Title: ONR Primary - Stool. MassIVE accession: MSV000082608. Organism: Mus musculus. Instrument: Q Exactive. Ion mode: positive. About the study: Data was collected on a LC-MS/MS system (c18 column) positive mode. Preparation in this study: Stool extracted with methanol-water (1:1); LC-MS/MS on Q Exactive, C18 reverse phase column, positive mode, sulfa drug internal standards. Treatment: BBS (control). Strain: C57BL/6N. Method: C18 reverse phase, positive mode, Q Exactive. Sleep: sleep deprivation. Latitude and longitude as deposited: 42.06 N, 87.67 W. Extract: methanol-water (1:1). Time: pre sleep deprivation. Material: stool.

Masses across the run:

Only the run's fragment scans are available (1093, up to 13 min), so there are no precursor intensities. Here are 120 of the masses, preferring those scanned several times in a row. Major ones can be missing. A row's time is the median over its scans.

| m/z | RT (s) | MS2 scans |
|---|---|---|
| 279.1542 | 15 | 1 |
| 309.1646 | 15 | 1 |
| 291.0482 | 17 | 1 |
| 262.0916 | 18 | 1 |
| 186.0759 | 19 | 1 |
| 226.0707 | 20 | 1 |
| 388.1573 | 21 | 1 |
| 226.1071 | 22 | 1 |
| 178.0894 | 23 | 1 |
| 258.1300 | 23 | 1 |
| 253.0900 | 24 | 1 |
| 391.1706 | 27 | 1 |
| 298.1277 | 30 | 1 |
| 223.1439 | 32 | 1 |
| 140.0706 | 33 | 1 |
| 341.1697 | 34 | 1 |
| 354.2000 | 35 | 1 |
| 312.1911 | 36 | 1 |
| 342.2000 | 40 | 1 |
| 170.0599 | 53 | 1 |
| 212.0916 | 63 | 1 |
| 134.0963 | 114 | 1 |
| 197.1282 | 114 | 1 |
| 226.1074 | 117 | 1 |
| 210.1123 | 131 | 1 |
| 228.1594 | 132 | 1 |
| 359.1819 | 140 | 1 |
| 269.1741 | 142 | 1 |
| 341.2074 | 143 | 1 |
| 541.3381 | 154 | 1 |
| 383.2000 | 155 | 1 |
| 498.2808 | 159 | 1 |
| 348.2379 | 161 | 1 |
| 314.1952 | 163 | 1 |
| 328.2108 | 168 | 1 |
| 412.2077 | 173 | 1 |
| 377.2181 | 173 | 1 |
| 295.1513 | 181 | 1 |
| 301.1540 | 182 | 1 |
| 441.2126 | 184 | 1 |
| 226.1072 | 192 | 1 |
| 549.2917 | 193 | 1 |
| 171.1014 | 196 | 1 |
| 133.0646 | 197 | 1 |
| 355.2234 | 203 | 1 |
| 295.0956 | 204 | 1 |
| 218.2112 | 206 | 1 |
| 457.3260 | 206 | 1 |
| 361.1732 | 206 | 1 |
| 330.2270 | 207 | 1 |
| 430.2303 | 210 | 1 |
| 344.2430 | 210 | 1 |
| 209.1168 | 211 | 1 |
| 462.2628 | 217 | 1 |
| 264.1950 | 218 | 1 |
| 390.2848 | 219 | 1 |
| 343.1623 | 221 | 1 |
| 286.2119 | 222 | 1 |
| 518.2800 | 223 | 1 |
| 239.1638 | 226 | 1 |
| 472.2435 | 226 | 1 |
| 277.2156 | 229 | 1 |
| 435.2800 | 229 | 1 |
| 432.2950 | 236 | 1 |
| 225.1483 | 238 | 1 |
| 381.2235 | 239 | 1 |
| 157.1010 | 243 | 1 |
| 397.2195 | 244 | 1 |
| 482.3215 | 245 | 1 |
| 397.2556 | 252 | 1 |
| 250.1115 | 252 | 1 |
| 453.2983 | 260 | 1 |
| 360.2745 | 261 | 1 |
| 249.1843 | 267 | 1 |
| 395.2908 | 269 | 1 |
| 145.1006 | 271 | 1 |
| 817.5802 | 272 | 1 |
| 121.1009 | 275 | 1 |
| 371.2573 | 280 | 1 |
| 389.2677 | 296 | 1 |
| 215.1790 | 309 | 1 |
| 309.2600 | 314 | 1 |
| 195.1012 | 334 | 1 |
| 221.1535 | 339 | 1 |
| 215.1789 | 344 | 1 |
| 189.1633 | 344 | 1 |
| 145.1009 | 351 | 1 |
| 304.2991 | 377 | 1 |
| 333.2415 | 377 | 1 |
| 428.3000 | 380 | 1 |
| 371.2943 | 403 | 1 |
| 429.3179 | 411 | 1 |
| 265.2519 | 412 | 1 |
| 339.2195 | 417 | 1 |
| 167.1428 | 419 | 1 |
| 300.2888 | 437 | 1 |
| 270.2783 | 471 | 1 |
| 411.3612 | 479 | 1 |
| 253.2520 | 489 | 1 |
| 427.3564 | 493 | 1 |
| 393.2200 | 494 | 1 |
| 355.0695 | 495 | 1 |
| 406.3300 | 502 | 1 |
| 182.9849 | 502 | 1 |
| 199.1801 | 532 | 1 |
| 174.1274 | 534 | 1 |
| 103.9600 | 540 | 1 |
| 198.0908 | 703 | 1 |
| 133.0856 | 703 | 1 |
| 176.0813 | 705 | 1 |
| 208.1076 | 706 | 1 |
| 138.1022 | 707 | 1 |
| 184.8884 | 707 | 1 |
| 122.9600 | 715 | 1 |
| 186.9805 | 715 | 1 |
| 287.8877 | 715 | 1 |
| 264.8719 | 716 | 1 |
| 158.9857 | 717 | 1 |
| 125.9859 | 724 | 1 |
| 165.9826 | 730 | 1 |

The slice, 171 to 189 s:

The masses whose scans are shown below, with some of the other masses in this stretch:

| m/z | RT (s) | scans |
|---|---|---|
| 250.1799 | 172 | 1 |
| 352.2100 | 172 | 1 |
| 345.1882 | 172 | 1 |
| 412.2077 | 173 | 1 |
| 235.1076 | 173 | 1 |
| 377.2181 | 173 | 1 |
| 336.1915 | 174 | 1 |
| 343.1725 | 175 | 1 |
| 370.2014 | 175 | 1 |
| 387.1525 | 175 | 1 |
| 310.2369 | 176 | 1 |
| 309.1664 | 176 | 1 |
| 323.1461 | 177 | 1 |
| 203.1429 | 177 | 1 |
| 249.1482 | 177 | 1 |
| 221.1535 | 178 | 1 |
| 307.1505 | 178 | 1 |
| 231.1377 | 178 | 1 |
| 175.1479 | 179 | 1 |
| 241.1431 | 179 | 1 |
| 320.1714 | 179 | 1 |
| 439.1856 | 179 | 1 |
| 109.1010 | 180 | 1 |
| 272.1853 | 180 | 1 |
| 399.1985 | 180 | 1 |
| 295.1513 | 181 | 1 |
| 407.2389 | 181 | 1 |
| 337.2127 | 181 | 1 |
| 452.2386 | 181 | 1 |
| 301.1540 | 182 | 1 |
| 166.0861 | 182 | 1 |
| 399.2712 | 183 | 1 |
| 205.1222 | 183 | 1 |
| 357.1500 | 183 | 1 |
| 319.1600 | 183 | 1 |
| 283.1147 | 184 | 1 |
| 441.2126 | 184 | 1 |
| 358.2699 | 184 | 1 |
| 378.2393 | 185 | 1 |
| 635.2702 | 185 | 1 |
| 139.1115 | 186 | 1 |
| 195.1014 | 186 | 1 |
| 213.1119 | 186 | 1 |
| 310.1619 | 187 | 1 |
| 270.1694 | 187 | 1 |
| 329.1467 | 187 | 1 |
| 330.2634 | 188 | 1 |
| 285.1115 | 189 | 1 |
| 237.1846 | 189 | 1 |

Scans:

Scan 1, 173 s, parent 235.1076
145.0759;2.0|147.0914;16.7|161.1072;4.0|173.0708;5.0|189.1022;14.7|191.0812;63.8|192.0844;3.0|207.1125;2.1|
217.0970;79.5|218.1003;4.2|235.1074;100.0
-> Tentatively 4-(2-hydroxyethyl)-6,7-dimethyl-1H-quinoxaline-2,3-dione, Cc1cc2[nH]c(=O)c(=O)n(CCO)c2cc1C (C12H14N2O3, [M+H]+).
Annotated peaks:
- 235.1074 C12H15N2O3+ (precursor)
- 217.0970 C12H13N2O2+ (H2O lost)
- 191.0812 C10H11N2O2+ (C2H4O lost)
- 189.1022 C11H13N2O+ (CH2O2 lost)
- 173.0708 C10H9N2O+ (C2H6O2 lost)
- 161.1072 C10H13N2+ (C2H2O3 lost)
- 147.0914 C9H11N2+ (C3H4O3 lost)
Possible structures for C12H14N2O3 [M+H]+ (probability):
- 4-(2-hydroxyethyl)-6,7-dimethyl-1H-quinoxaline-2,3-dione, Cc1cc2[nH]c(=O)c(=O)n(CCO)c2cc1C, p=0.56
- not listed, p=0.44

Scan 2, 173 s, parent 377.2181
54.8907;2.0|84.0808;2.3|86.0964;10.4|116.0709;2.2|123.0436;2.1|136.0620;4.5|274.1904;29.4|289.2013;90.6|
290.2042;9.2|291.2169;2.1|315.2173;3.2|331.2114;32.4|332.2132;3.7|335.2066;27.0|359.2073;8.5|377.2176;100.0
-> Ranked ion formulas (unconfirmed): C19H29N4O4+ 0.85. If right, neutral C19H28N4O4, [M+H]+. Under C19H29N4O4+: fragment formulas: 359.2073 C19H27N4O3+, 335.2066 C17H27N4O3+, 331.2114 C18H27N4O2+, 289.2013 C16H25N4O+, 274.1904 C16H24N3O+, 86.0964 C5H12N+.

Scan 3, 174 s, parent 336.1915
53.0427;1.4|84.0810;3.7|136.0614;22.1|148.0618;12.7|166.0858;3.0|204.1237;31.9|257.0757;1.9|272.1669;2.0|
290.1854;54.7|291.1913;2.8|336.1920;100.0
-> Ion C17H26N3O4+, likely [M+H]+ of C17H25N3O4; structure open. This scan alone may not settle the call.
Annotated peaks:
- 336.1920 C17H26N3O4+ (precursor)
- 290.1854 C16H24N3O2+ (CH2O2 lost)
- 204.1237 C9H18NO4+
- 166.0858 C9H12NO2+
- 84.0810 C5H10N+
Possible structures for C17H25N3O4 [M+H]+ (probability):
- Ile-Gly-Phe, CCC(C)C(N)C(=O)NCC(=O)NC(Cc1ccccc1)C(=O)O, p=0.48
- Leu-Gly-Phe, CC(C)CC(N)C(=O)NCC(=O)NC(Cc1ccccc1)C(=O)O, p=0.12
- not listed, p=0.40

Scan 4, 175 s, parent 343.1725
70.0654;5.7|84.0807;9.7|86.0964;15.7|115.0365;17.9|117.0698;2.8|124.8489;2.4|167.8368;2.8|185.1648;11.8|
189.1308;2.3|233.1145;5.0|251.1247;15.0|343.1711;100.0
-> Low-mass fragments fit 117.0698 C9H9+, 86.0964 C5H12N+, 84.0807 C5H10N+, 70.0654 C4H8N+. Commonly read as 86.0964 (leucine or isoleucine immonium), 84.0807 (lysine or pipecolate immonium), 70.0654 (proline immonium), though other structures fit.

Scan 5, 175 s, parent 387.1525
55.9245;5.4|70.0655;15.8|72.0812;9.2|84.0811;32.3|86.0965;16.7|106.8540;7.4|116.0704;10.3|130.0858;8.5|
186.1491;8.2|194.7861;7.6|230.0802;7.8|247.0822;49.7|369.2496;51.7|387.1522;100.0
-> Tentative composition C20H23N2O6+. This scan alone may not settle the call.

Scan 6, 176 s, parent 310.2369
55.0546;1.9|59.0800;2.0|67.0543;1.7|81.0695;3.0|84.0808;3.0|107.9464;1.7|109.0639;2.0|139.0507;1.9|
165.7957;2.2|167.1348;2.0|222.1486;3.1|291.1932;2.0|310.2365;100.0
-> Ion C18H32NO3+, likely [M+H]+ of C18H31NO3; structure open.
Annotated peaks:
- 310.2365 C18H32NO3+ (precursor)
- 222.1486 C13H20NO2+ (C5H12O lost)
- 109.0639 C7H9O+
- 84.0808 C5H10N+
- 81.0695 C6H9+
- 67.0543 C5H7+
- 55.0546 C4H7+

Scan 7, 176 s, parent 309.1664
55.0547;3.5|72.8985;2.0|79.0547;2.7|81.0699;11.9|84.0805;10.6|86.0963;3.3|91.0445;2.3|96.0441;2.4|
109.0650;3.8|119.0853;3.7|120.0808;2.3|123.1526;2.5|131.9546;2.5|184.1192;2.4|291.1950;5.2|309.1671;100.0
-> Low-mass fragments fit 119.0853 C9H11+, 109.0650 C7H9O+, 96.0441 C5H6NO+, 86.0963 C5H12N+, 84.0805 C5H10N+, 81.0699 C6H9+, 79.0547 C6H7+, 55.0547 C4H7+. Commonly read as 86.0963 (leucine or isoleucine immonium), 84.0805 (lysine or pipecolate immonium), though other structures fit.

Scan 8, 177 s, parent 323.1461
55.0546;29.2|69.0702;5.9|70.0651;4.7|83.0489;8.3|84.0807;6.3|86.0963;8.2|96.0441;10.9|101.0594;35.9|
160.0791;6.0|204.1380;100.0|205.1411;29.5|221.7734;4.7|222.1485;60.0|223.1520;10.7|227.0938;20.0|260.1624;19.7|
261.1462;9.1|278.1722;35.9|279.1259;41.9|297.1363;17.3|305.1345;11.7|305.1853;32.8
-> Losses from the precursor: H2O to 305.1345. Low-mass fragments fit 101.0594 C5H9O2+, 96.0441 C5H6NO+, 86.0963 C5H12N+, 84.0807 C5H10N+, 83.0489 C5H7O+, 69.0702 C5H9+, 55.0546 C4H7+.

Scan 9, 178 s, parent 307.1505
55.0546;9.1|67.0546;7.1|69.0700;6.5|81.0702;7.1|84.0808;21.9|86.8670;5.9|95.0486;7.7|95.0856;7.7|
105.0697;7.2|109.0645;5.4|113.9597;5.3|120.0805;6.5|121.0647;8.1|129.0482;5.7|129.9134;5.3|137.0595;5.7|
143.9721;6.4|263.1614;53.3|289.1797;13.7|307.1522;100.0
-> Losses from the precursor: CO2 to 263.1614. Ranked ion formulas (unconfirmed): C13H27N2O2S2+ 0.69. If right, neutral C13H26N2O2S2, [M+H]+. Under C13H27N2O2S2+: fragment formulas: 263.1614 C12H27N2S2+, 137.0595 C8H9O2+, 129.0482 C5H9N2S+, 121.0647 C8H9O+, 120.0805 C8H10N+, 109.0645 C7H9O+, 105.0697 C8H9+, 95.0856 C7H11+, 95.0486 C6H7O+, 84.0808 C5H10N+, 81.0702 C6H9+, 69.0700 C5H9+, 67.0546 C5H7+, 55.0546 C4H7+.

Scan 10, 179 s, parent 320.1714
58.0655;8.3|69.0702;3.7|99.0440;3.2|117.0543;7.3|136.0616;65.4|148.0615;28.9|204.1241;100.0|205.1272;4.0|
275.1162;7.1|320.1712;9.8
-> Ion C15H22N5O3+, likely [M+H]+ of C15H21N5O3; structure open.
Annotated peaks:
- 320.1712 C15H22N5O3+ (precursor)
- 204.1241 C10H14N5+
- 148.0615 C6H6N5+
- 136.0616 C5H6N5+
- 117.0543 C5H9O3+
- 58.0655 C3H8N+

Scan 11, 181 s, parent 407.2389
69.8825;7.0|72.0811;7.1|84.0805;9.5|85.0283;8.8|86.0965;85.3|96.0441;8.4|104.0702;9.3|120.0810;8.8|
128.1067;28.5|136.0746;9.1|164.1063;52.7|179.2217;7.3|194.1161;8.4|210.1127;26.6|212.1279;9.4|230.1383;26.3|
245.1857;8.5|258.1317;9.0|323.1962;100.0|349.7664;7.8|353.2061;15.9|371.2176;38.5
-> Tentative composition C18H35N2O8+.
Annotated peaks:
- 371.2176 C18H31N2O6+ (2 H2O lost)
- 353.2061 C18H29N2O5+ (3 H2O lost)
- 323.1962 C17H27N2O4+
- 245.1857 C12H25N2O3+
- 230.1383 C11H20NO4+
- 212.1279 C11H18NO3+
- 210.1127 C11H16NO3+
- 164.1063 C10H14NO+
- 136.0746 C8H10NO+
- 128.1067 C7H14NO+
- 120.0810 C8H10N+
- 104.0702 C4H10NO2+
- 96.0441 C5H6NO+
- 86.0965 C5H12N+
- 85.0283 C4H5O2+
- 84.0805 C5H10N+
- 72.0811 C4H10N+

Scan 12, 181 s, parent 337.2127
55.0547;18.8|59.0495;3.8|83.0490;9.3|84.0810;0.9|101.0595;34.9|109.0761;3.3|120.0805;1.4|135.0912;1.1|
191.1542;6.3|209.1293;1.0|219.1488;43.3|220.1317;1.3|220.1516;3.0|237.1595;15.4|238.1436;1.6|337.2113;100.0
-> Tentative composition C18H29N2O4+. This scan alone may not settle the call.
Annotated peaks:
- 337.2113 C18H29N2O4+ (precursor)
- 237.1595 C13H21N2O2+
- 219.1488 C13H19N2O+
- 191.1542 C12H19N2+
- 109.0761 C6H9N2+
- 101.0595 C5H9O2+
- 83.0490 C5H7O+
- 59.0495 C3H7O+
- 55.0547 C4H7+

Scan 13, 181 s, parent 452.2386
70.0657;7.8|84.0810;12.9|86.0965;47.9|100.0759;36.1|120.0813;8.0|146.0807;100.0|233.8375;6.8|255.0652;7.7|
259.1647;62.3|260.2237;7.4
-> Ion C22H34N3O7+, likely [M+H]+ of C22H33N3O7; structure open. Class: Carboxylic acids and derivatives.
Annotated peaks:
- 259.1647 C12H23N2O4+
- 146.0807 C6H12NO3+
- 120.0813 C8H10N+
- 100.0759 C5H10NO+
- 86.0965 C5H12N+
- 84.0810 C5H10N+
- 70.0657 C4H8N+

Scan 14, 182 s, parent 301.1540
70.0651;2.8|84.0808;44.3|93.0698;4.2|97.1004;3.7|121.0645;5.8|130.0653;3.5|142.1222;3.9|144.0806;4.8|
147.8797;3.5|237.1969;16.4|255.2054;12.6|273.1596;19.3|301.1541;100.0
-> Tentative composition C17H21N2O3+.
Annotated peaks:
- 301.1541 C17H21N2O3+ (precursor)
- 273.1596 C16H21N2O2+ (CO lost)
- 144.0806 C10H10N+
- 142.1222 C8H16NO+
- 130.0653 C9H8N+
- 121.0645 C8H9O+
- 97.1004 C7H13+
- 93.0698 C7H9+
- 84.0808 C5H10N+
- 70.0651 C4H8N+

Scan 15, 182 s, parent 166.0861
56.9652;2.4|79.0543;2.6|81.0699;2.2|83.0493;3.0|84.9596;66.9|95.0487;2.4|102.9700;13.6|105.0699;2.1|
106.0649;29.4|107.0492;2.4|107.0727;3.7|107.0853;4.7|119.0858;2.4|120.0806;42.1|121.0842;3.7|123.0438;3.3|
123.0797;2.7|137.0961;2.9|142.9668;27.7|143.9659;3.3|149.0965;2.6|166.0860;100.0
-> Ion C9H12NO2+, likely [M+H]+ of C9H11NO2; structure open.

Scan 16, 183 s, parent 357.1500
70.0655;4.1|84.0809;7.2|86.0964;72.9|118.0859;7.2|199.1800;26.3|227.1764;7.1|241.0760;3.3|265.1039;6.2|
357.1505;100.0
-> Ranked ion formulas (unconfirmed): C12H25N2O10+ 0.51. Under C12H25N2O10+: fragment formulas: 118.0859 C5H12NO2+, 86.0964 C5H12N+, 84.0809 C5H10N+, 70.0655 C4H8N+.

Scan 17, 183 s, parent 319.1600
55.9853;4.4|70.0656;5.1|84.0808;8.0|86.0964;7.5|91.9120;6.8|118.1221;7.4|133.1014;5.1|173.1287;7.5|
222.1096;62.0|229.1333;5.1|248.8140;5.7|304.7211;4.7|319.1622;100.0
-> Low-mass fragments fit 118.1221 C6H16NO+, 86.0964 C5H12N+, 84.0808 C5H10N+, 70.0656 C4H8N+. Ranked ion formulas (unconfirmed): C12H23N4O6+ 0.09.

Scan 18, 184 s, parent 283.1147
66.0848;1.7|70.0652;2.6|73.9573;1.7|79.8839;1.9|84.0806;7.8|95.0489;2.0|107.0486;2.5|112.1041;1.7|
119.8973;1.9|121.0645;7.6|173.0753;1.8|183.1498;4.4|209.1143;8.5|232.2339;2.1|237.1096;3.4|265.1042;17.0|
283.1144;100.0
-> Losses from the precursor: H2O to 265.1042, CH2O2 to 237.1096, C2H2O3 to 209.1143. Low-mass fragments fit 121.0645 C8H9O+, 95.0489 C6H7O+, 84.0806 C5H10N+, 70.0652 C4H8N+. Commonly read as 84.0806 (lysine or pipecolate immonium), 70.0652 (proline immonium), though other structures fit.

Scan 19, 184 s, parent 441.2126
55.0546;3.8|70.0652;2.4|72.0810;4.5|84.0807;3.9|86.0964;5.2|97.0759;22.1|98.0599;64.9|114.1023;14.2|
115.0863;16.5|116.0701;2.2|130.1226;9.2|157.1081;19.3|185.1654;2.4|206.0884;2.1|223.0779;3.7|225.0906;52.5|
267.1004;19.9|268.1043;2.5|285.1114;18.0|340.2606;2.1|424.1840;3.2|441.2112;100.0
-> Ion C23H29N4O5+, likely [M+H]+ of C23H28N4O5; structure open.
Annotated peaks:
- 441.2112 C23H29N4O5+ (precursor)
- 285.1114 C17H17O4+
- 267.1004 C17H15O3+
- 225.0906 C15H13O2+
- 157.1081 C6H13N4O+
- 130.1226 C7H16NO+
- 115.0863 C5H11N2O+
- 114.1023 C5H12N3+
- 98.0599 C5H8NO+
- 97.0759 C5H9N2+
- 86.0964 C5H12N+
- 84.0807 C5H10N+
- 72.0810 C4H10N+
- 55.0546 C4H7+
Possible structures for C23H28N4O5 [M+H]+ (probability):
- N=C(N)NCCCCNC(=O)C1c2cc(CCC(=O)O)ccc2OC1c1ccc(O)cc1 (in silico), p=0.13
- N=C(N)NCCCCNC(=O)C1C(c2ccc(O)cc2)C(C(=O)O)C1c1ccc(O)cc1 (in silico), p=0.03
- not listed, p=0.84

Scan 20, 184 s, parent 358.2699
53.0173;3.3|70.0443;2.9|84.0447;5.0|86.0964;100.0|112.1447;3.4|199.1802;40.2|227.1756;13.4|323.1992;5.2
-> Ion C18H36N3O4+, likely [M+H]+ of C18H35N3O4; structure open.
Annotated peaks:
- 227.1756 C12H23N2O2+
- 199.1802 C11H23N2O+
- 86.0964 C5H12N+
- 84.0447 C4H6NO+
Possible structures for C18H35N3O4 [M+H]+ (probability):
- Leu-leu-leu, CC(C)CC(N)C(=O)NC(CC(C)C)C(=O)NC(CC(C)C)C(=O)O, p=0.15
- Ile-Ile-Ile, CCC(C)C(N)C(=O)NC(C(=O)NC(C(=O)O)C(C)CC)C(C)CC, p=0.04
- not listed, p=0.81

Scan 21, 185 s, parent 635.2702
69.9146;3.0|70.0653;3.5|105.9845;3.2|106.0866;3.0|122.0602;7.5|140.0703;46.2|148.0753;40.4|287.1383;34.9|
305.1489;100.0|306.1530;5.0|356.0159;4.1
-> Low-mass fragments fit 140.0703 C7H10NO2+, 122.0602 C7H8NO+. Ranked ion formulas (unconfirmed): C33H39N4O9+ 0.08.

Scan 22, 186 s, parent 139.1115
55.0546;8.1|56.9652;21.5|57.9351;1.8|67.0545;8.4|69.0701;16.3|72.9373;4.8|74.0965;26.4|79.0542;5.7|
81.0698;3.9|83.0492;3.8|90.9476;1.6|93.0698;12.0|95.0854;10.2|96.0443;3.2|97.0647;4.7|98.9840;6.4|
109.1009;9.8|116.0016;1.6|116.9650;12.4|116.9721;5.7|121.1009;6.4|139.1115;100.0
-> The ion is C9H15O+.
Annotated peaks:
- 139.1115 C9H15O+ (precursor)
- 121.1009 C9H13+ (H2O lost)
- 109.1009 C8H13+ (CH2O lost)
- 97.0647 C6H9O+ (C3H6 lost)
- 95.0854 C7H11+ (C2H4O lost)
- 93.0698 C7H9+ (C2H6O lost)
- 83.0492 C5H7O+ (C4H8 lost)
- 81.0698 C6H9+ (C3H6O lost)
- 79.0542 C6H7+ (C3H8O lost)
- 69.0701 C5H9+ (C4H6O lost)
- 67.0545 C5H7+ (C4H8O lost)
- 55.0546 C4H7+ (C5H8O lost)
Possible structures (probability):
- Trans,cis-2,6-Nonadienal, CCC=CCCC=CC=O as [M+H]+, p=0.06
- 4-Hydroxynonenal, CCCCCC(O)C=CC=O as [M+H-H2O]+, p=0.05
- 2-prop-2-enylcyclohexan-1-one, C=CCC1CCCCC1=O as [M+H]+, p=0.03
- not listed, p=0.86

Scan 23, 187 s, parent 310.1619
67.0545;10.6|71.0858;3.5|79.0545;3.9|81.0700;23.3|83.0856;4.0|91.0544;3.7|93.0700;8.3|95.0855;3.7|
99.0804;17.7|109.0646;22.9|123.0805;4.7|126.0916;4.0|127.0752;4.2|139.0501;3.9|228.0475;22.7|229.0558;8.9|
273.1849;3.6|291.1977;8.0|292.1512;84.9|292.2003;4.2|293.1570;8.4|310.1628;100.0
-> Ion C14H25NNaO5+, likely [M+Na]+ of C14H25NO5; structure open. Another ion of the same compound would help confirm this.
Annotated peaks:
- 310.1628 C14H25NNaO5+ (precursor)
- 292.1512 C14H23NNaO4+ (H2O lost)
- 127.0752 C7H11O2+
- 126.0916 C7H12NO+
- 123.0805 C8H11O+
- 109.0646 C7H9O+
- 99.0804 C6H11O+
- 95.0855 C7H11+
- 93.0700 C7H9+
- 91.0544 C7H7+
- 83.0856 C6H11+
- 81.0700 C6H9+
- 79.0545 C6H7+
- 71.0858 C5H11+
- 67.0545 C5H7+

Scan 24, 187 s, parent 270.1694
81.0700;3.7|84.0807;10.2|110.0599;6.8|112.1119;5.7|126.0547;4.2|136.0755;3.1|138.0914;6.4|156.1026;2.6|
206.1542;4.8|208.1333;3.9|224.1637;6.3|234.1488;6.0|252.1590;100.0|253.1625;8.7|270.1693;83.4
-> The ion is C14H24NO4+.
Annotated peaks:
- 270.1693 C14H24NO4+ (precursor)
- 252.1590 C14H22NO3+ (H2O lost)
- 234.1488 C14H20NO2+ (2 H2O lost)
- 224.1637 C13H22NO2+ (CH2O2 lost)
- 206.1542 C13H20NO+ (CH2O2 + H2O lost)
- 138.0914 C8H12NO+
- 126.0547 C6H8NO2+
- 112.1119 C7H14N+
- 110.0599 C6H8NO+
- 84.0807 C5H10N+
Possible structures for C14H23NO4 [M+H]+ (probability):
- O=C(O)CCCCCCCC(=O)C=CC=NCCO, p=0.14
- CCCCCCCC(O)=C1C(=O)C(CCO)N=C1O (in silico), p=0.03
- not listed, p=0.83

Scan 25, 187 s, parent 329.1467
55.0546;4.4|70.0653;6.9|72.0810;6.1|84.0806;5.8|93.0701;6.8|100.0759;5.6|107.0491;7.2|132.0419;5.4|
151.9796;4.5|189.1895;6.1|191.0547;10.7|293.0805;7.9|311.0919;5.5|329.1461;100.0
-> Tentative composition C16H22N2NaO4+.
Annotated peaks:
- 329.1461 C16H22N2NaO4+ (precursor)
- 191.0547 C8H10NNaO3+•
- 132.0419 C6H7NNaO+
- 107.0491 C7H7O+
- 100.0759 C5H10NO+
- 93.0701 C7H9+
- 84.0806 C5H10N+
- 72.0810 C4H10N+
- 70.0653 C4H8N+
- 55.0546 C4H7+

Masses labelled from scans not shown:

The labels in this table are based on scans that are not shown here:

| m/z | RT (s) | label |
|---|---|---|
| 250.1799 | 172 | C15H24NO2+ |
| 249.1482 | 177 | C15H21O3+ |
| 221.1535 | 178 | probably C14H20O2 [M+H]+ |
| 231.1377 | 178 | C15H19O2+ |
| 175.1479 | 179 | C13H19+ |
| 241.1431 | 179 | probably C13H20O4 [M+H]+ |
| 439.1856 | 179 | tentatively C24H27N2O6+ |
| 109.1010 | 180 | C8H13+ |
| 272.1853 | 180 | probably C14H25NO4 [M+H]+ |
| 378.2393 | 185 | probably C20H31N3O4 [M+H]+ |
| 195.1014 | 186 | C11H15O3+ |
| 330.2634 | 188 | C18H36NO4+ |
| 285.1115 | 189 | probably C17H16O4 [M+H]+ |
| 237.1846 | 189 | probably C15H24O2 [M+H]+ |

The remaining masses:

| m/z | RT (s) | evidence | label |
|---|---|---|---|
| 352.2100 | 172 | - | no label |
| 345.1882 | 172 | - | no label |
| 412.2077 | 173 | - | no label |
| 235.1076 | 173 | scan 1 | tentatively 4-(2-hydroxyethyl)-6,7-dimethyl-1H-quinoxaline-2,3-dione, C12H14N2O3 [M+H]+ |
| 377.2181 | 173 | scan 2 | no label |
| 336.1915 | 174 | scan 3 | probably C17H25N3O4 [M+H]+ |
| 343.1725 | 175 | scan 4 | no label |
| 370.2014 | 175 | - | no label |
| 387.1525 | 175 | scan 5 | tentatively C20H23N2O6+ |
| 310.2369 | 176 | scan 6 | probably C18H31NO3 [M+H]+ |
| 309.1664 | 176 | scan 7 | no label |
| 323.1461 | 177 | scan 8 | no label |
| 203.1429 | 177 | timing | probably [M+H-H2O]+ of the molecule that gives 221.1535 (C14H20O2) |
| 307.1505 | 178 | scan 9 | no label |
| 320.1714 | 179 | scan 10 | probably C15H21N5O3 [M+H]+ |
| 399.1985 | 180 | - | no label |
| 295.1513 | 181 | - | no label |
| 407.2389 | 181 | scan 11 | tentatively C18H35N2O8+ |
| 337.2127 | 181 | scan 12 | tentatively C18H29N2O4+ |
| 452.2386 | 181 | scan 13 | probably C22H33N3O7 [M+H]+ |
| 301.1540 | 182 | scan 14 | tentatively C17H21N2O3+ |
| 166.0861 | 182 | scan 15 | probably C9H11NO2 [M+H]+ |
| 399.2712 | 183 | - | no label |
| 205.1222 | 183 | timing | probably [M+H-2H2O]+ of the molecule that gives 241.1431 (C13H20O4) |
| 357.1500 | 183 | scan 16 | no label |
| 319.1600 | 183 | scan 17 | no label |
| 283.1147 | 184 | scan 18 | no label |
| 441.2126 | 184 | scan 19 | probably C23H28N4O5 [M+H]+ |
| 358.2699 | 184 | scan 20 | probably C18H35N3O4 [M+H]+ |
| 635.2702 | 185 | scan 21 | no label |
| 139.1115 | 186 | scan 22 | C9H15O+ |
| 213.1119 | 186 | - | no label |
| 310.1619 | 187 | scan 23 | probably C14H25NO5 [M+Na]+ |
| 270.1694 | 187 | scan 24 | C14H24NO4+ |
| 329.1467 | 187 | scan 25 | tentatively C16H22N2NaO4+ |

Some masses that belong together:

- At 178 s, 2 masses probably come from one molecule, C14H20O2: 221.1535 [M+H]+ and 203.1429 [M+H-H2O]+.
- At 179 s, 2 masses probably come from one molecule, C13H20O4: 241.1431 [M+H]+ and 205.1222 [M+H-2H2O]+.